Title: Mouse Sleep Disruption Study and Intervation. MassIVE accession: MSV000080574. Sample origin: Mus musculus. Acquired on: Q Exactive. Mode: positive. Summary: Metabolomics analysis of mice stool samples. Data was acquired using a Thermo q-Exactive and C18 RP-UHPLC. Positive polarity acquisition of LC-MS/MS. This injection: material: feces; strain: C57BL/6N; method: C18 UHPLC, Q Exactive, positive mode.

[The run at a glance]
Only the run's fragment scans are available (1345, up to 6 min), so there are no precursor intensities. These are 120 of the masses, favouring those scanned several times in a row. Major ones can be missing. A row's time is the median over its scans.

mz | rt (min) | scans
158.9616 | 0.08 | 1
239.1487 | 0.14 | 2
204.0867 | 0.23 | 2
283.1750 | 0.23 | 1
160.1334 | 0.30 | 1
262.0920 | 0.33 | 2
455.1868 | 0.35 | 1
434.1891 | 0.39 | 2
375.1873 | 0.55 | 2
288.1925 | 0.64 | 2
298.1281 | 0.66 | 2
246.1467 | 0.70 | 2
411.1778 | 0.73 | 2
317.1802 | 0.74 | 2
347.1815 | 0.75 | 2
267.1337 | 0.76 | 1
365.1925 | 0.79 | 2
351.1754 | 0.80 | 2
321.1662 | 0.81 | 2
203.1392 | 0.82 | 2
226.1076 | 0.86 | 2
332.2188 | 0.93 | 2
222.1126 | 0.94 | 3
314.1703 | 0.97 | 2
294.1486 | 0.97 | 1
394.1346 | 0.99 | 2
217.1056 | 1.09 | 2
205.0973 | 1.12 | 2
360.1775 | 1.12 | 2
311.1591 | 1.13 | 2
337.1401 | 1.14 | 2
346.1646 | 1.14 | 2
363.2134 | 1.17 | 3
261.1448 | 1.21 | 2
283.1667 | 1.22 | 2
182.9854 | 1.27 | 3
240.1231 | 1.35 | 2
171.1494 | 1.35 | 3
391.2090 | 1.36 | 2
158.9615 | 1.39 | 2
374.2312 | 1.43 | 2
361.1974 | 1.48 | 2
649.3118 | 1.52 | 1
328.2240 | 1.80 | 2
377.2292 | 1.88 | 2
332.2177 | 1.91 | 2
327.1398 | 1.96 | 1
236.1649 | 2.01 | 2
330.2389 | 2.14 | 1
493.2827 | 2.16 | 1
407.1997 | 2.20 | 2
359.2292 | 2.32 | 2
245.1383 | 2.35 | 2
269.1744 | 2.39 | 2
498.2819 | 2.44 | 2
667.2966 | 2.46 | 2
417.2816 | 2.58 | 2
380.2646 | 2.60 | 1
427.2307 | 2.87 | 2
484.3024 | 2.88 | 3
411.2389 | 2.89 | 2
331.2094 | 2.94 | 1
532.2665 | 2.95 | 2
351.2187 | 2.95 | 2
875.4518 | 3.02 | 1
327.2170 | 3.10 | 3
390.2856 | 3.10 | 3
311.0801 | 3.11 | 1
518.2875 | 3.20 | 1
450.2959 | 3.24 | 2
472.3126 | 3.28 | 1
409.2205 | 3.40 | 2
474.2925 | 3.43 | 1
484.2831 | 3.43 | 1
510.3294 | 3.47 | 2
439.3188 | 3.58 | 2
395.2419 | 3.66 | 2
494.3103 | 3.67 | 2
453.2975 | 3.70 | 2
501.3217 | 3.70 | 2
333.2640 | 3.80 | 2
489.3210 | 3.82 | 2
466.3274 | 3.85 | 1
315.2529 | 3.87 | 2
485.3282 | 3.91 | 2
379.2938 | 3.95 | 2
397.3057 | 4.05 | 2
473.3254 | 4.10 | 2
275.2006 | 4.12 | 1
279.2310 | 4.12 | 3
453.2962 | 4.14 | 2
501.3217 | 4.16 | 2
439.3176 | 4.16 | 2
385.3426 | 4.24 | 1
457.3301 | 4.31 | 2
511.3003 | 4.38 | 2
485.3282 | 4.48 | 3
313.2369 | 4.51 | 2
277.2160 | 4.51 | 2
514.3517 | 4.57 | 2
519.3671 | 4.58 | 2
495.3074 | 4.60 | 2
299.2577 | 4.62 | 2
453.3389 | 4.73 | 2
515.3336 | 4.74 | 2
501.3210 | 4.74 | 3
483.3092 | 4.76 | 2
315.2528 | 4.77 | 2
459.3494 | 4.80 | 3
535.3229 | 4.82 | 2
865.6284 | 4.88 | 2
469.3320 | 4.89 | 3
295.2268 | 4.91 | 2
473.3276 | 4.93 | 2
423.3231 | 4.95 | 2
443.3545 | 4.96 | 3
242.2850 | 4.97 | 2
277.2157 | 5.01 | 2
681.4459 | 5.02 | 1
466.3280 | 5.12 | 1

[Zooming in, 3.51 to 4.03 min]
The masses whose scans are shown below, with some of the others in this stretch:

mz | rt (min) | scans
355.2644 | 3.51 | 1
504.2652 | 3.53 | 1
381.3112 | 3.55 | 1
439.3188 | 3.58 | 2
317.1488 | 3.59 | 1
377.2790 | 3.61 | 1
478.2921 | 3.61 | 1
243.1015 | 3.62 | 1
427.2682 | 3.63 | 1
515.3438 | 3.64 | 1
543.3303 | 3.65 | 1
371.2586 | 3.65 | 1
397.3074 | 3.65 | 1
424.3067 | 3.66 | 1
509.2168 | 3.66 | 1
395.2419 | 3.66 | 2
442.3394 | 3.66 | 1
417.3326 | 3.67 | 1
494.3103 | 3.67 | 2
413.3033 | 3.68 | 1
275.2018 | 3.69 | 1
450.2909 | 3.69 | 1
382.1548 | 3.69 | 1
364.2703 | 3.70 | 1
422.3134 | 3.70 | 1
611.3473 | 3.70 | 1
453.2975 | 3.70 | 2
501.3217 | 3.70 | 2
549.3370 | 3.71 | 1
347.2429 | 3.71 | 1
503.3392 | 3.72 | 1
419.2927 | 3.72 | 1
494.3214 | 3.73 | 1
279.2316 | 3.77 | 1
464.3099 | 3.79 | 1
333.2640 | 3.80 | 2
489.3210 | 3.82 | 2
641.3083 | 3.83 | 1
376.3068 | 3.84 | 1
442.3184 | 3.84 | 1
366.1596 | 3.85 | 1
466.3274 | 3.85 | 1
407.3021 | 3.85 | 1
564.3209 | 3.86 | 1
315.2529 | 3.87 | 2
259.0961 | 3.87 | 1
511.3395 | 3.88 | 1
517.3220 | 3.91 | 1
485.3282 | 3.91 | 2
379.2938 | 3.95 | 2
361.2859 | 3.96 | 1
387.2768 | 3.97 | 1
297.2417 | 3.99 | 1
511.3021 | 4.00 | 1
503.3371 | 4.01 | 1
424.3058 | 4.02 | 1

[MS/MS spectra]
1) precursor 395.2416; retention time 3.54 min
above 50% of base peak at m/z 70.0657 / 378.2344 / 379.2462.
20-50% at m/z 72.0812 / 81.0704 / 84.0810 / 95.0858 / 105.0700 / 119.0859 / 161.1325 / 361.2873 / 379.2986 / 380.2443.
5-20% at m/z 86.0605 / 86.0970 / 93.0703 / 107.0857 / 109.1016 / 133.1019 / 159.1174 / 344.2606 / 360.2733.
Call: Small ions: 161.1325 C12H17+, 159.1174 C12H15+, 133.1019 C10H13+, 119.0859 C9H11+, 109.1016 C8H13+, 107.0857 C8H11+, 105.0700 C8H9+, 95.0858 C7H11+, 93.0703 C7H9+, 86.0970 C5H12N+, 86.0605 C4H8NO+, 84.0810 C5H10N+, 81.0704 C6H9+, 72.0812 C4H10N+, 70.0657 C4H8N+.

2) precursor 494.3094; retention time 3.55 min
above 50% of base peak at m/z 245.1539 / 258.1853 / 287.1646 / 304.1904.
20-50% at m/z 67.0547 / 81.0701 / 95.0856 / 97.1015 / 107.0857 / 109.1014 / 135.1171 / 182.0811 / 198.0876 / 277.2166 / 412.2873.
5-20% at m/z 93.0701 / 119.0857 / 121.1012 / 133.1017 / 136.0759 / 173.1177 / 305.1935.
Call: Likely formula C27H43NO7 ([M+H]+, ion C27H44NO7+). A better scan would help confirm this. Confidence 0.79.
Annotated peaks:
  67.0547 C5H7+
  81.0701 C6H9+
  93.0701 C7H9+
  95.0856 C7H11+
  97.1015 C7H13+
  107.0857 C8H11+
  109.1014 C8H13+
  119.0857 C9H11+
  133.1017 C10H13+
  135.1171 C10H15+
  136.0759 C8H10NO+
  173.1177 C9H17O3+
  182.0811 C9H12NO3+
  245.1539 C16H21O2+
  258.1853 C17H24NO+
  277.2166 C18H29O2+
  287.1646 C18H23O3+
  304.1904 C18H26NO3+
  412.2873 C26H38NO3+

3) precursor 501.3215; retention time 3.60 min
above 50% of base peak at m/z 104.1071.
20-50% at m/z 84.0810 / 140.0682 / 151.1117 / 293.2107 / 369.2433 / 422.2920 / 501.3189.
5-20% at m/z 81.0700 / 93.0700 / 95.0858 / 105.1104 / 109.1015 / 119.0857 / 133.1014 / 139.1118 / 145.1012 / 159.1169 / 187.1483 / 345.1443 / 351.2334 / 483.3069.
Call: Small ions: 159.1169 C12H15+, 145.1012 C11H13+, 133.1014 C10H13+, 119.0857 C9H11+, 109.1015 C8H13+, 104.1071 C5H14NO+, 95.0858 C7H11+, 93.0700 C7H9+, 84.0810 C5H10N+, 81.0700 C6H9+. Ranked ion formulas (unconfirmed): C31H41N4O2+ 0.21.

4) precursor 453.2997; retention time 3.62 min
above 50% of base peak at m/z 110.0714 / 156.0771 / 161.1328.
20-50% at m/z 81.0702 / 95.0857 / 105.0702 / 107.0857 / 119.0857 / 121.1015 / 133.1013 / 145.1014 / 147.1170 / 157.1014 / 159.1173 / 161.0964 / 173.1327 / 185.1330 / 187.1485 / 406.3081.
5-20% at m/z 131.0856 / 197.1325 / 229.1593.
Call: Small ions: 173.1327 C13H17+, 161.1328 C12H17+, 159.1173 C12H15+, 157.1014 C12H13+, 147.1170 C11H15+, 145.1014 C11H13+, 133.1013 C10H13+, 131.0856 C10H11+, 119.0857 C9H11+, 107.0857 C8H11+, 105.0702 C8H9+, 95.0857 C7H11+, 81.0702 C6H9+.

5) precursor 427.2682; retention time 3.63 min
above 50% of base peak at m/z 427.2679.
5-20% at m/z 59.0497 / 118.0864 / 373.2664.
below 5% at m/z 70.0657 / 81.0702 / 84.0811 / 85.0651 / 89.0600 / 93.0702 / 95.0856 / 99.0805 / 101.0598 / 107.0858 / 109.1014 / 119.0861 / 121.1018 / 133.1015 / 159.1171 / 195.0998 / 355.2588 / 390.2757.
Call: Small ions: 159.1171 C12H15+, 133.1015 C10H13+, 119.0861 C9H11+, 118.0864 C5H12NO2+, 109.1014 C8H13+, 107.0858 C8H11+, 95.0856 C7H11+, 93.0702 C7H9+, 89.0600 C4H9O2+, 85.0651 C5H9O+, 84.0811 C5H10N+, 81.0702 C6H9+, 70.0657 C4H8N+, 59.0497 C3H7O+.

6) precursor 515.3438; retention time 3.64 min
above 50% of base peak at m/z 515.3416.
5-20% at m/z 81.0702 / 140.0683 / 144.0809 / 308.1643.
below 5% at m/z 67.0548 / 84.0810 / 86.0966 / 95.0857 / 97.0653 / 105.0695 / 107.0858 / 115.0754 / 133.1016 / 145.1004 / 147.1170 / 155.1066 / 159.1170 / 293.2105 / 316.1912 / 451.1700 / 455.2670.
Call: Small ions: 159.1170 C12H15+, 147.1170 C11H15+, 145.1004 C11H13+, 144.0809 C10H10N+, 133.1016 C10H13+, 107.0858 C8H11+, 105.0695 C8H9+, 97.0653 C6H9O+, 95.0857 C7H11+, 86.0966 C5H12N+, 84.0810 C5H10N+, 81.0702 C6H9+, 67.0548 C5H7+.

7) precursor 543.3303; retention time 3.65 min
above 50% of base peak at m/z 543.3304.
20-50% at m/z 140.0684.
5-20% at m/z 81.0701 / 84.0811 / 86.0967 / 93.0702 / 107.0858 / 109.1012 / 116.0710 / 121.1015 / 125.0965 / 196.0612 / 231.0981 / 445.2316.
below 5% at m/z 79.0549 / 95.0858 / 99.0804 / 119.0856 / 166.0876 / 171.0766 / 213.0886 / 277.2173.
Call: Small ions: 171.0766 C7H11N2O3+, 125.0965 C8H13O+, 119.0856 C9H11+, 116.0710 C5H10NO2+, 109.1012 C8H13+, 107.0858 C8H11+, 95.0858 C7H11+, 93.0702 C7H9+, 86.0967 C5H12N+, 84.0811 C5H10N+, 81.0701 C6H9+, 79.0549 C6H7+.

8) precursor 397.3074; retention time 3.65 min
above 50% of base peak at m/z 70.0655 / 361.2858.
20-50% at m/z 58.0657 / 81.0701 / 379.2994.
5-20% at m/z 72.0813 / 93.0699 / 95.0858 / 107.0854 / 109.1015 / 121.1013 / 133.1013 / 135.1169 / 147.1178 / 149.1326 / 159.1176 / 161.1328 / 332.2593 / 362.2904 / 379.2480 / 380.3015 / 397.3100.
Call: Likely formula C22H40N2O4 ([M+H]+, ion C22H41N2O4+). Confidence 0.75.
Annotated peaks:
  58.0657 C3H8N+
  70.0655 C4H8N+
  72.0813 C4H10N+
  81.0701 C6H9+
  93.0699 C7H9+
  95.0858 C7H11+
  107.0854 C8H11+
  109.1015 C8H13+
  133.1013 C10H13+
  135.1169 C10H15+
  147.1178 C11H15+
  149.1326 C11H17+
  159.1176 C12H15+
  161.1328 C12H17+
  332.2593 C21H34NO2+
  361.2858 C22H37N2O2+
  397.3100 precursor

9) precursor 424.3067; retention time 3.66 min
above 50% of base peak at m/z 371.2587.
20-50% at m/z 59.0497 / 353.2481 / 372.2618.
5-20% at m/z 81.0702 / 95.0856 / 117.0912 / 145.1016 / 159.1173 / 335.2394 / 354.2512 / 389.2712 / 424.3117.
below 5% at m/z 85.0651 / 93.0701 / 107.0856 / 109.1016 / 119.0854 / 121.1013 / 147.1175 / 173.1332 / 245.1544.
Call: [M+NH4]+ of C24H38O5; probably 3-Dehydrocholic acid, CC(CCC(=O)O)C1CCC2C3C(O)CC4CC(=O)CCC4(C)C3CC(O)C12C or a near isomer. Confidence 0.85.
Chance of each structure for C24H38O5 [M+NH4]+:
  38% 3-Dehydrocholic acid, CC(CCC(=O)O)C1CCC2C3C(O)CC4CC(=O)CCC4(C)C3CC(O)C12C
  62% other
Annotated peaks:
  59.0497 C3H7O+
  81.0702 C6H9+
  93.0701 C7H9+
  95.0856 C7H11+
  107.0856 C8H11+
  117.0912 C6H13O2+
  145.1016 C11H13+
  159.1173 C12H15+
  353.2481 C24H33O2+
  371.2587 C24H35O3+
  389.2712 C24H37O4+

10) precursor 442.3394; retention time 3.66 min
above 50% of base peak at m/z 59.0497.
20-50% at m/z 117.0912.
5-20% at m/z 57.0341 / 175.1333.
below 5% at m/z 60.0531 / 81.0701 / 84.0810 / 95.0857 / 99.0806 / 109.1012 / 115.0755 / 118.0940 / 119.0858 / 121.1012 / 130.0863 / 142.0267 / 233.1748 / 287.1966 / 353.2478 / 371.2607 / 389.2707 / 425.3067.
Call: Likely PPG (7), CC(O)COC(C)COC(C)COC(C)COC(C)COC(C)COC(C)CO (C21H44O8, [M+NH4]+). Confidence 0.84. Likely class: Organooxygen compounds.
Chance of each structure for C21H44O8 [M+NH4]+:
  84% PPG (7), CC(O)COC(C)COC(C)COC(C)COC(C)COC(C)COC(C)CO
  3% CC(O)COCC(C)OCC(C)OCC(C)OCC(C)OCC(C)OCC(C)O
  13% other
Annotated peaks:
  57.0341 C3H5O+
  59.0497 C3H7O+
  95.0857 C7H11+
  117.0912 C6H13O2+
  175.1333 C9H19O3+

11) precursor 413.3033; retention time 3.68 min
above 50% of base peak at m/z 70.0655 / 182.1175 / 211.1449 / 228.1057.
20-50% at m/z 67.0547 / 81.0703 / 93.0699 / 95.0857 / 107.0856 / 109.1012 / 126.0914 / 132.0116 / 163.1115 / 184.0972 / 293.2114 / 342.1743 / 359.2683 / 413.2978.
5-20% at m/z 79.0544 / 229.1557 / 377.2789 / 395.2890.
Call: Tentative composition C22H41N2O5+. Confidence 0.78.
Annotated peaks:
  67.0547 C5H7+
  70.0655 C4H8N+
  79.0544 C6H7+
  81.0703 C6H9+
  93.0699 C7H9+
  95.0857 C7H11+
  107.0856 C8H11+
  109.1012 C8H13+
  126.0914 C7H12NO+
  163.1115 C11H15O+
  182.1175 C10H16NO2+
  184.0972 C9H14NO3+
  211.1449 C11H19N2O2+
  229.1557 C11H21N2O3+
  293.2114 C18H29O3+
  359.2683 C22H35N2O2+
  377.2789 C22H37N2O3+
  395.2890 C22H39N2O4+
  413.2978 precursor

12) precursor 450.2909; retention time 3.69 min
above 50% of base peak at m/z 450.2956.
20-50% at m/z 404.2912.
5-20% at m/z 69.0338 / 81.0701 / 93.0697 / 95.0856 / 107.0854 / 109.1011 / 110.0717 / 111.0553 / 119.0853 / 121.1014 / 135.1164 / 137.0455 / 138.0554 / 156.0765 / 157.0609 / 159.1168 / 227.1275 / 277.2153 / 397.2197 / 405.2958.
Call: Small ions: 159.1168 C12H15+, 157.0609 C6H9N2O3+, 156.0765 C6H10N3O2+, 138.0554 C7H8NO2+, 135.1164 C10H15+, 119.0853 C9H11+, 111.0553 C5H7N2O+, 109.1011 C8H13+, 107.0854 C8H11+, 95.0856 C7H11+, 93.0697 C7H9+, 81.0701 C6H9+, 69.0338 C4H5O+.

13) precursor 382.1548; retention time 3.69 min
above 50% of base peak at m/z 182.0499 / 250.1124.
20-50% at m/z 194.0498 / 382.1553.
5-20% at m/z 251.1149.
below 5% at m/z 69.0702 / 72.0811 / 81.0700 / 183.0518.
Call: Likely CSc1nc(NCC=C(C)C)c2ncn(C3OC(CO)C(O)C3O)c2n1 (C16H23N5O4S, [M+H]+). Confidence 0.75.
Chance of each structure for C16H23N5O4S [M+H]+:
  75% CSc1nc(NCC=C(C)C)c2ncn(C3OC(CO)C(O)C3O)c2n1
  25% other
Annotated peaks:
  182.0499 C6H8N5S+
  194.0498 C7H8N5S+
  250.1124 C11H16N5S+
  382.1553 precursor

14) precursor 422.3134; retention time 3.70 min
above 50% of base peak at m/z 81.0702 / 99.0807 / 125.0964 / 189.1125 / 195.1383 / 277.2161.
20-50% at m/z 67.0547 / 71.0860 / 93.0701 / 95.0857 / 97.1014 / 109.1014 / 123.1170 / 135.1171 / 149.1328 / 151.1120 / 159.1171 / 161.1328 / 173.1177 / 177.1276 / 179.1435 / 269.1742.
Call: Probably MG 18:1;O3, C21H40O7, as [M+NH4]+. Confidence 0.84.
Annotated peaks:
  67.0547 C5H7+
  71.0860 C5H11+
  81.0702 C6H9+
  93.0701 C7H9+
  95.0857 C7H11+
  97.1014 C7H13+
  99.0807 C6H11O+
  109.1014 C8H13+
  123.1170 C9H15+
  125.0964 C8H13O+
  135.1171 C10H15+
  149.1328 C11H17+
  151.1120 C10H15O+
  159.1171 C12H15+
  161.1328 C12H17+
  173.1177 C9H17O3+
  177.1276 C12H17O+
  179.1435 C12H19O+
  189.1125 C9H17O4+
  195.1383 C12H19O2+
  277.2161 C18H29O2+

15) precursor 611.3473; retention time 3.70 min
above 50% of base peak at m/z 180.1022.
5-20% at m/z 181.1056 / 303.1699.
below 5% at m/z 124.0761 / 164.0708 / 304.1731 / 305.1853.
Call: Tentative composition C33H47N4O7+. A better scan would help confirm this. Confidence 0.54.
Annotated peaks:
  124.0761 C7H10NO+
  180.1022 C10H14NO2+
  303.1699 C17H23N2O3+
  305.1853 C17H25N2O3+

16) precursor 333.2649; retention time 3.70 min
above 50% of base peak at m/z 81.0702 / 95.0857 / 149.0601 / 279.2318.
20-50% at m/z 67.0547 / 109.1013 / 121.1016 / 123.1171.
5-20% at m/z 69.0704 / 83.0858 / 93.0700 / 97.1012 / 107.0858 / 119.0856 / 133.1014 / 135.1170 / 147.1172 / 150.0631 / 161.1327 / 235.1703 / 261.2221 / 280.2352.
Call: The ion is C18H37O5+. Confidence 1.00.
Annotated peaks:
  67.0547 C5H7+
  69.0704 C5H9+
  81.0702 C6H9+
  83.0858 C6H11+
  93.0700 C7H9+
  95.0857 C7H11+
  97.1012 C7H13+
  107.0858 C8H11+
  109.1013 C8H13+
  119.0856 C9H11+
  123.1171 C9H15+
  133.1014 C10H13+
  135.1170 C10H15+
  147.1172 C11H15+
  161.1327 C12H17+
  235.1703 C15H23O2+
  261.2221 C18H29O+
  279.2318 C18H31O2+

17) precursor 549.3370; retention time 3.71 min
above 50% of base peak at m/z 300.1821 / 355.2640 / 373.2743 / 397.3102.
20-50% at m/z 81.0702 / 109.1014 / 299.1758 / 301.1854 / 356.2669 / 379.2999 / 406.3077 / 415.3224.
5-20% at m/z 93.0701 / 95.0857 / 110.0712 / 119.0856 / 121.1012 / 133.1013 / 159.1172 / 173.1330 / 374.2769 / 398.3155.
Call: Small ions: 173.1330 C13H17+, 159.1172 C12H15+, 133.1013 C10H13+, 119.0856 C9H11+, 110.0712 C5H8N3+, 109.1014 C8H13+, 95.0857 C7H11+, 93.0701 C7H9+, 81.0702 C6H9+.

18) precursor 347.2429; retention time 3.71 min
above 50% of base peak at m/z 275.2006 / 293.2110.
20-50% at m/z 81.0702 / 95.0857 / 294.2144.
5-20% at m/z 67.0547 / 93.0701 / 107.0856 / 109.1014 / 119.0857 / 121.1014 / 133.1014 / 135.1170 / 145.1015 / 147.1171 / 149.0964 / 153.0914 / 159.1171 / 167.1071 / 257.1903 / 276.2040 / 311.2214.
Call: Likely formula C18H34O6 ([M+H]+, ion C18H35O6+). Confidence 1.00.
Annotated peaks:
  67.0547 C5H7+
  81.0702 C6H9+
  93.0701 C7H9+
  95.0857 C7H11+
  107.0856 C8H11+
  109.1014 C8H13+
  119.0857 C9H11+
  133.1014 C10H13+
  135.1170 C10H15+
  145.1015 C11H13+
  147.1171 C11H15+
  149.0964 C10H13O+
  153.0914 C9H13O2+
  159.1171 C12H15+
  167.1071 C10H15O2+
  257.1903 C18H25O+
  275.2006 C18H27O2+
  293.2110 C18H29O3+
  311.2214 C18H31O4+

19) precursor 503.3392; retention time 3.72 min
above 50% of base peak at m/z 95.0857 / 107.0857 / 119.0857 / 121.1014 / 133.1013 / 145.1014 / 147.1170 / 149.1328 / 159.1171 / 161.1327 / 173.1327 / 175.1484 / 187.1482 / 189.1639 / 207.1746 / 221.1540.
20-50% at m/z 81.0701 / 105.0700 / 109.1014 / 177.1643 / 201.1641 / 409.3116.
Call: Likely formula C30H46O6 ([M+H]+, ion C30H47O6+). A better scan would help confirm this. Confidence 0.87.
Annotated peaks:
  81.0701 C6H9+
  95.0857 C7H11+
  105.0700 C8H9+
  107.0857 C8H11+
  109.1014 C8H13+
  119.0857 C9H11+
  133.1013 C10H13+
  145.1014 C11H13+
  147.1170 C11H15+
  149.1328 C11H17+
  159.1171 C12H15+
  161.1327 C12H17+
  173.1327 C13H17+
  175.1484 C13H19+
  177.1643 C13H21+
  187.1482 C14H19+
  189.1639 C14H21+
  201.1641 C15H21+
  207.1746 C14H23O+
  221.1540 C14H21O2+
  409.3116 C28H41O2+

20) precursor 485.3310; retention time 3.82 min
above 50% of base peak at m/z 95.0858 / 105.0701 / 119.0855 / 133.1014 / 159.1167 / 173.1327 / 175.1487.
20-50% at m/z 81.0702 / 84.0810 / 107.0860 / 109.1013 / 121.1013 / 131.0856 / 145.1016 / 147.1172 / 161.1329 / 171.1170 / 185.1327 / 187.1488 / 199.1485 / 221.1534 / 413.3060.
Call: Small ions: 173.1327 C13H17+, 171.1170 C13H15+, 161.1329 C12H17+, 159.1167 C12H15+, 147.1172 C11H15+, 145.1016 C11H13+, 133.1014 C10H13+, 131.0856 C10H11+, 119.0855 C9H11+, 109.1013 C8H13+, 107.0860 C8H11+, 105.0701 C8H9+, 95.0858 C7H11+, 84.0810 C5H10N+, 81.0702 C6H9+.

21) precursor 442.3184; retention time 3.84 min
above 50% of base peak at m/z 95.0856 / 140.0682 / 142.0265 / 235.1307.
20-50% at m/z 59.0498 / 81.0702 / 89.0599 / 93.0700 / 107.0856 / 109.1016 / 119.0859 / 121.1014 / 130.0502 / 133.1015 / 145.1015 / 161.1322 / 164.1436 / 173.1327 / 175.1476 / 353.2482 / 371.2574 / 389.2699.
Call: The ion is C24H44NO6+. Confidence 0.92. Likely class: Steroids and steroid derivatives. A better scan would help confirm this.
Annotated peaks:
  59.0498 C3H7O+
  81.0702 C6H9+
  93.0700 C7H9+
  95.0856 C7H11+
  107.0856 C8H11+
  109.1016 C8H13+
  119.0859 C9H11+
  133.1015 C10H13+
  142.0265 C6H6O4+•
  145.1015 C11H13+
  161.1322 C12H17+
  164.1436 C11H18N+
  173.1327 C13H17+
  175.1476 C13H19+
  353.2482 C24H33O2+
  371.2574 C24H35O3+
  389.2699 C24H37O4+

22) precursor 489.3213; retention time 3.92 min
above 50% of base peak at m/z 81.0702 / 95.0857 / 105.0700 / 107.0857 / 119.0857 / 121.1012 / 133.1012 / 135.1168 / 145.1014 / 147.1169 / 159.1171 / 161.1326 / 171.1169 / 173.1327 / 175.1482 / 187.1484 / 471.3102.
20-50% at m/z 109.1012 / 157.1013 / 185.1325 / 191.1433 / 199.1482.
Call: Losses from the precursor: H2O to 471.3102. Small ions: 173.1327 C13H17+, 171.1169 C13H15+, 161.1326 C12H17+, 159.1171 C12H15+, 157.1013 C12H13+, 147.1169 C11H15+, 145.1014 C11H13+, 135.1168 C10H15+, 133.1012 C10H13+, 119.0857 C9H11+, 109.1012 C8H13+, 107.0857 C8H11+, 105.0700 C8H9+, 95.0857 C7H11+, 81.0702 C6H9+.

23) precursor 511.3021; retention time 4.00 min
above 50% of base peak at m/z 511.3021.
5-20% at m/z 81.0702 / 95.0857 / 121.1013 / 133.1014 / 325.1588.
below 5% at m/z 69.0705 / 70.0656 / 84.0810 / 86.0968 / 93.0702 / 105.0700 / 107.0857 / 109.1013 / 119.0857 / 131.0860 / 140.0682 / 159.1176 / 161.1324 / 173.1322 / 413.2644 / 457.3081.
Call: Small ions: 173.1322 C13H17+, 161.1324 C12H17+, 159.1176 C12H15+, 133.1014 C10H13+, 131.0860 C10H11+, 119.0857 C9H11+, 109.1013 C8H13+, 107.0857 C8H11+, 105.0700 C8H9+, 95.0857 C7H11+, 93.0702 C7H9+, 86.0968 C5H12N+, 84.0810 C5H10N+, 81.0702 C6H9+, 70.0656 C4H8N+, 69.0705 C5H9+.

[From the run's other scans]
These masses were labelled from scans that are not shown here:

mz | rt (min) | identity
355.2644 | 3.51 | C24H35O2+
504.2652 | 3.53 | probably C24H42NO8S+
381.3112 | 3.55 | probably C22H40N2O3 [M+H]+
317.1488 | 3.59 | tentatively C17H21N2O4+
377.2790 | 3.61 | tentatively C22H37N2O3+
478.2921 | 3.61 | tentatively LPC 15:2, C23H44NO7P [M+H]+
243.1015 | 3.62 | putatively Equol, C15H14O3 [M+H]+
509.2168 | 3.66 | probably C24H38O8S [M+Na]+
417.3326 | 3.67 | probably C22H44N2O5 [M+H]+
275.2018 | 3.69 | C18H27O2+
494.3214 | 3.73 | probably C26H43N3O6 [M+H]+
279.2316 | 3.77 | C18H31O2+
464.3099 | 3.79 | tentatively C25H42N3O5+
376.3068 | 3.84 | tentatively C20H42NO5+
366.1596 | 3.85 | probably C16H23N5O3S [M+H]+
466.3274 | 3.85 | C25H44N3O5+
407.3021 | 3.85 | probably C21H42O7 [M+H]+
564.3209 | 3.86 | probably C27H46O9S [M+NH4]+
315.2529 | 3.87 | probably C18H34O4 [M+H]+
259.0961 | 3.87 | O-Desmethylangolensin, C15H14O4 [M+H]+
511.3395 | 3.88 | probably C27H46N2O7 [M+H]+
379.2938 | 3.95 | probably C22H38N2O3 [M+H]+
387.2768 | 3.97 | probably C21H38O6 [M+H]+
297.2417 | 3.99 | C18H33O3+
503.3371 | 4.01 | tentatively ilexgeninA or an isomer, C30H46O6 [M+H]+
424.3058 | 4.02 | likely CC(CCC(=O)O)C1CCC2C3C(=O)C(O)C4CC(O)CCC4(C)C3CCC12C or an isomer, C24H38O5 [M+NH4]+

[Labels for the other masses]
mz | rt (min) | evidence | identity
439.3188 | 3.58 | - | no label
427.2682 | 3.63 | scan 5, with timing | probably [M+Na]+ of the molecule that gives 422.3134 (likely MG 18:1;O3)
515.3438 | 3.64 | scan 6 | no label
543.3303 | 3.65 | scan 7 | no label
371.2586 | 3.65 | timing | probably [M+H-2H2O]+ of the molecule that gives 424.3067 (likely 3-Dehydrocholic acid or an isomer)
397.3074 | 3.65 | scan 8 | probably C22H40N2O4 [M+H]+
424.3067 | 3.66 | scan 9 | likely 3-Dehydrocholic acid or an isomer, C24H38O5 [M+NH4]+
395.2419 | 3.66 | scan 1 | no label
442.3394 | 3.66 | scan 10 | likely PPG (7), C21H44O8 [M+NH4]+, usually a lab contaminant
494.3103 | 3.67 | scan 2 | probably C27H43NO7 [M+H]+
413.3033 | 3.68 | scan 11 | tentatively C22H41N2O5+
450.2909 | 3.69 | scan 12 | no label
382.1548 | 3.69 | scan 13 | likely CSc1nc(NCC=C(C)C)c2ncn(C3OC(CO)C(O)C3O)c2n1, C16H23N5O4S [M+H]+
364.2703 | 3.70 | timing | probably [M+NH4]+ of the molecule that gives 347.2429 (C18H34O6)
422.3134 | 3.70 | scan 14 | likely MG 18:1;O3, C21H40O7 [M+NH4]+
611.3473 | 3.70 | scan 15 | tentatively C33H47N4O7+
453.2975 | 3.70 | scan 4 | no label
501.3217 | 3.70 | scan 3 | no label
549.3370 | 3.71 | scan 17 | no label
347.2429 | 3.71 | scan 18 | probably C18H34O6 [M+H]+
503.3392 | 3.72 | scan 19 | probably C30H46O6 [M+H]+
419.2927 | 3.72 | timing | probably [M+Na]+ of the molecule that gives 397.3074 (C22H40N2O4)
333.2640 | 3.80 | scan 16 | C18H37O5+
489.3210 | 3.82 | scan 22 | no label
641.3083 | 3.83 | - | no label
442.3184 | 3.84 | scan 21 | probably C24H44NO6+
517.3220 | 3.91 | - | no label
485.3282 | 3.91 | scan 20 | no label
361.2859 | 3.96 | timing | probably [M+H-H2O]+ of the molecule that gives 379.2938 (C22H38N2O3)
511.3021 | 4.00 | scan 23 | no label

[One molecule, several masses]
- At 3.65 min, 2 masses probably come from one molecule, C22H40N2O4: 397.3074 [M+H]+ and 419.2927 [M+Na]+.
- At 3.66 min, 2 masses probably come from one molecule, likely 3-Dehydrocholic acid or an isomer (C24H38O5): 424.3067 [M+NH4]+ and 371.2586 [M+H-2H2O]+.
- At 3.70 min, 2 masses probably come from one molecule, likely MG 18:1;O3 (C21H40O7): 422.3134 [M+NH4]+ and 427.2682 [M+Na]+.
- At 3.71 min, 2 masses probably come from one molecule, C18H34O6: 347.2429 [M+H]+ and 364.2703 [M+NH4]+.
- At 3.95 min, 2 masses probably come from one molecule, C22H38N2O3: 379.2938 [M+H]+ and 361.2859 [M+H-H2O]+.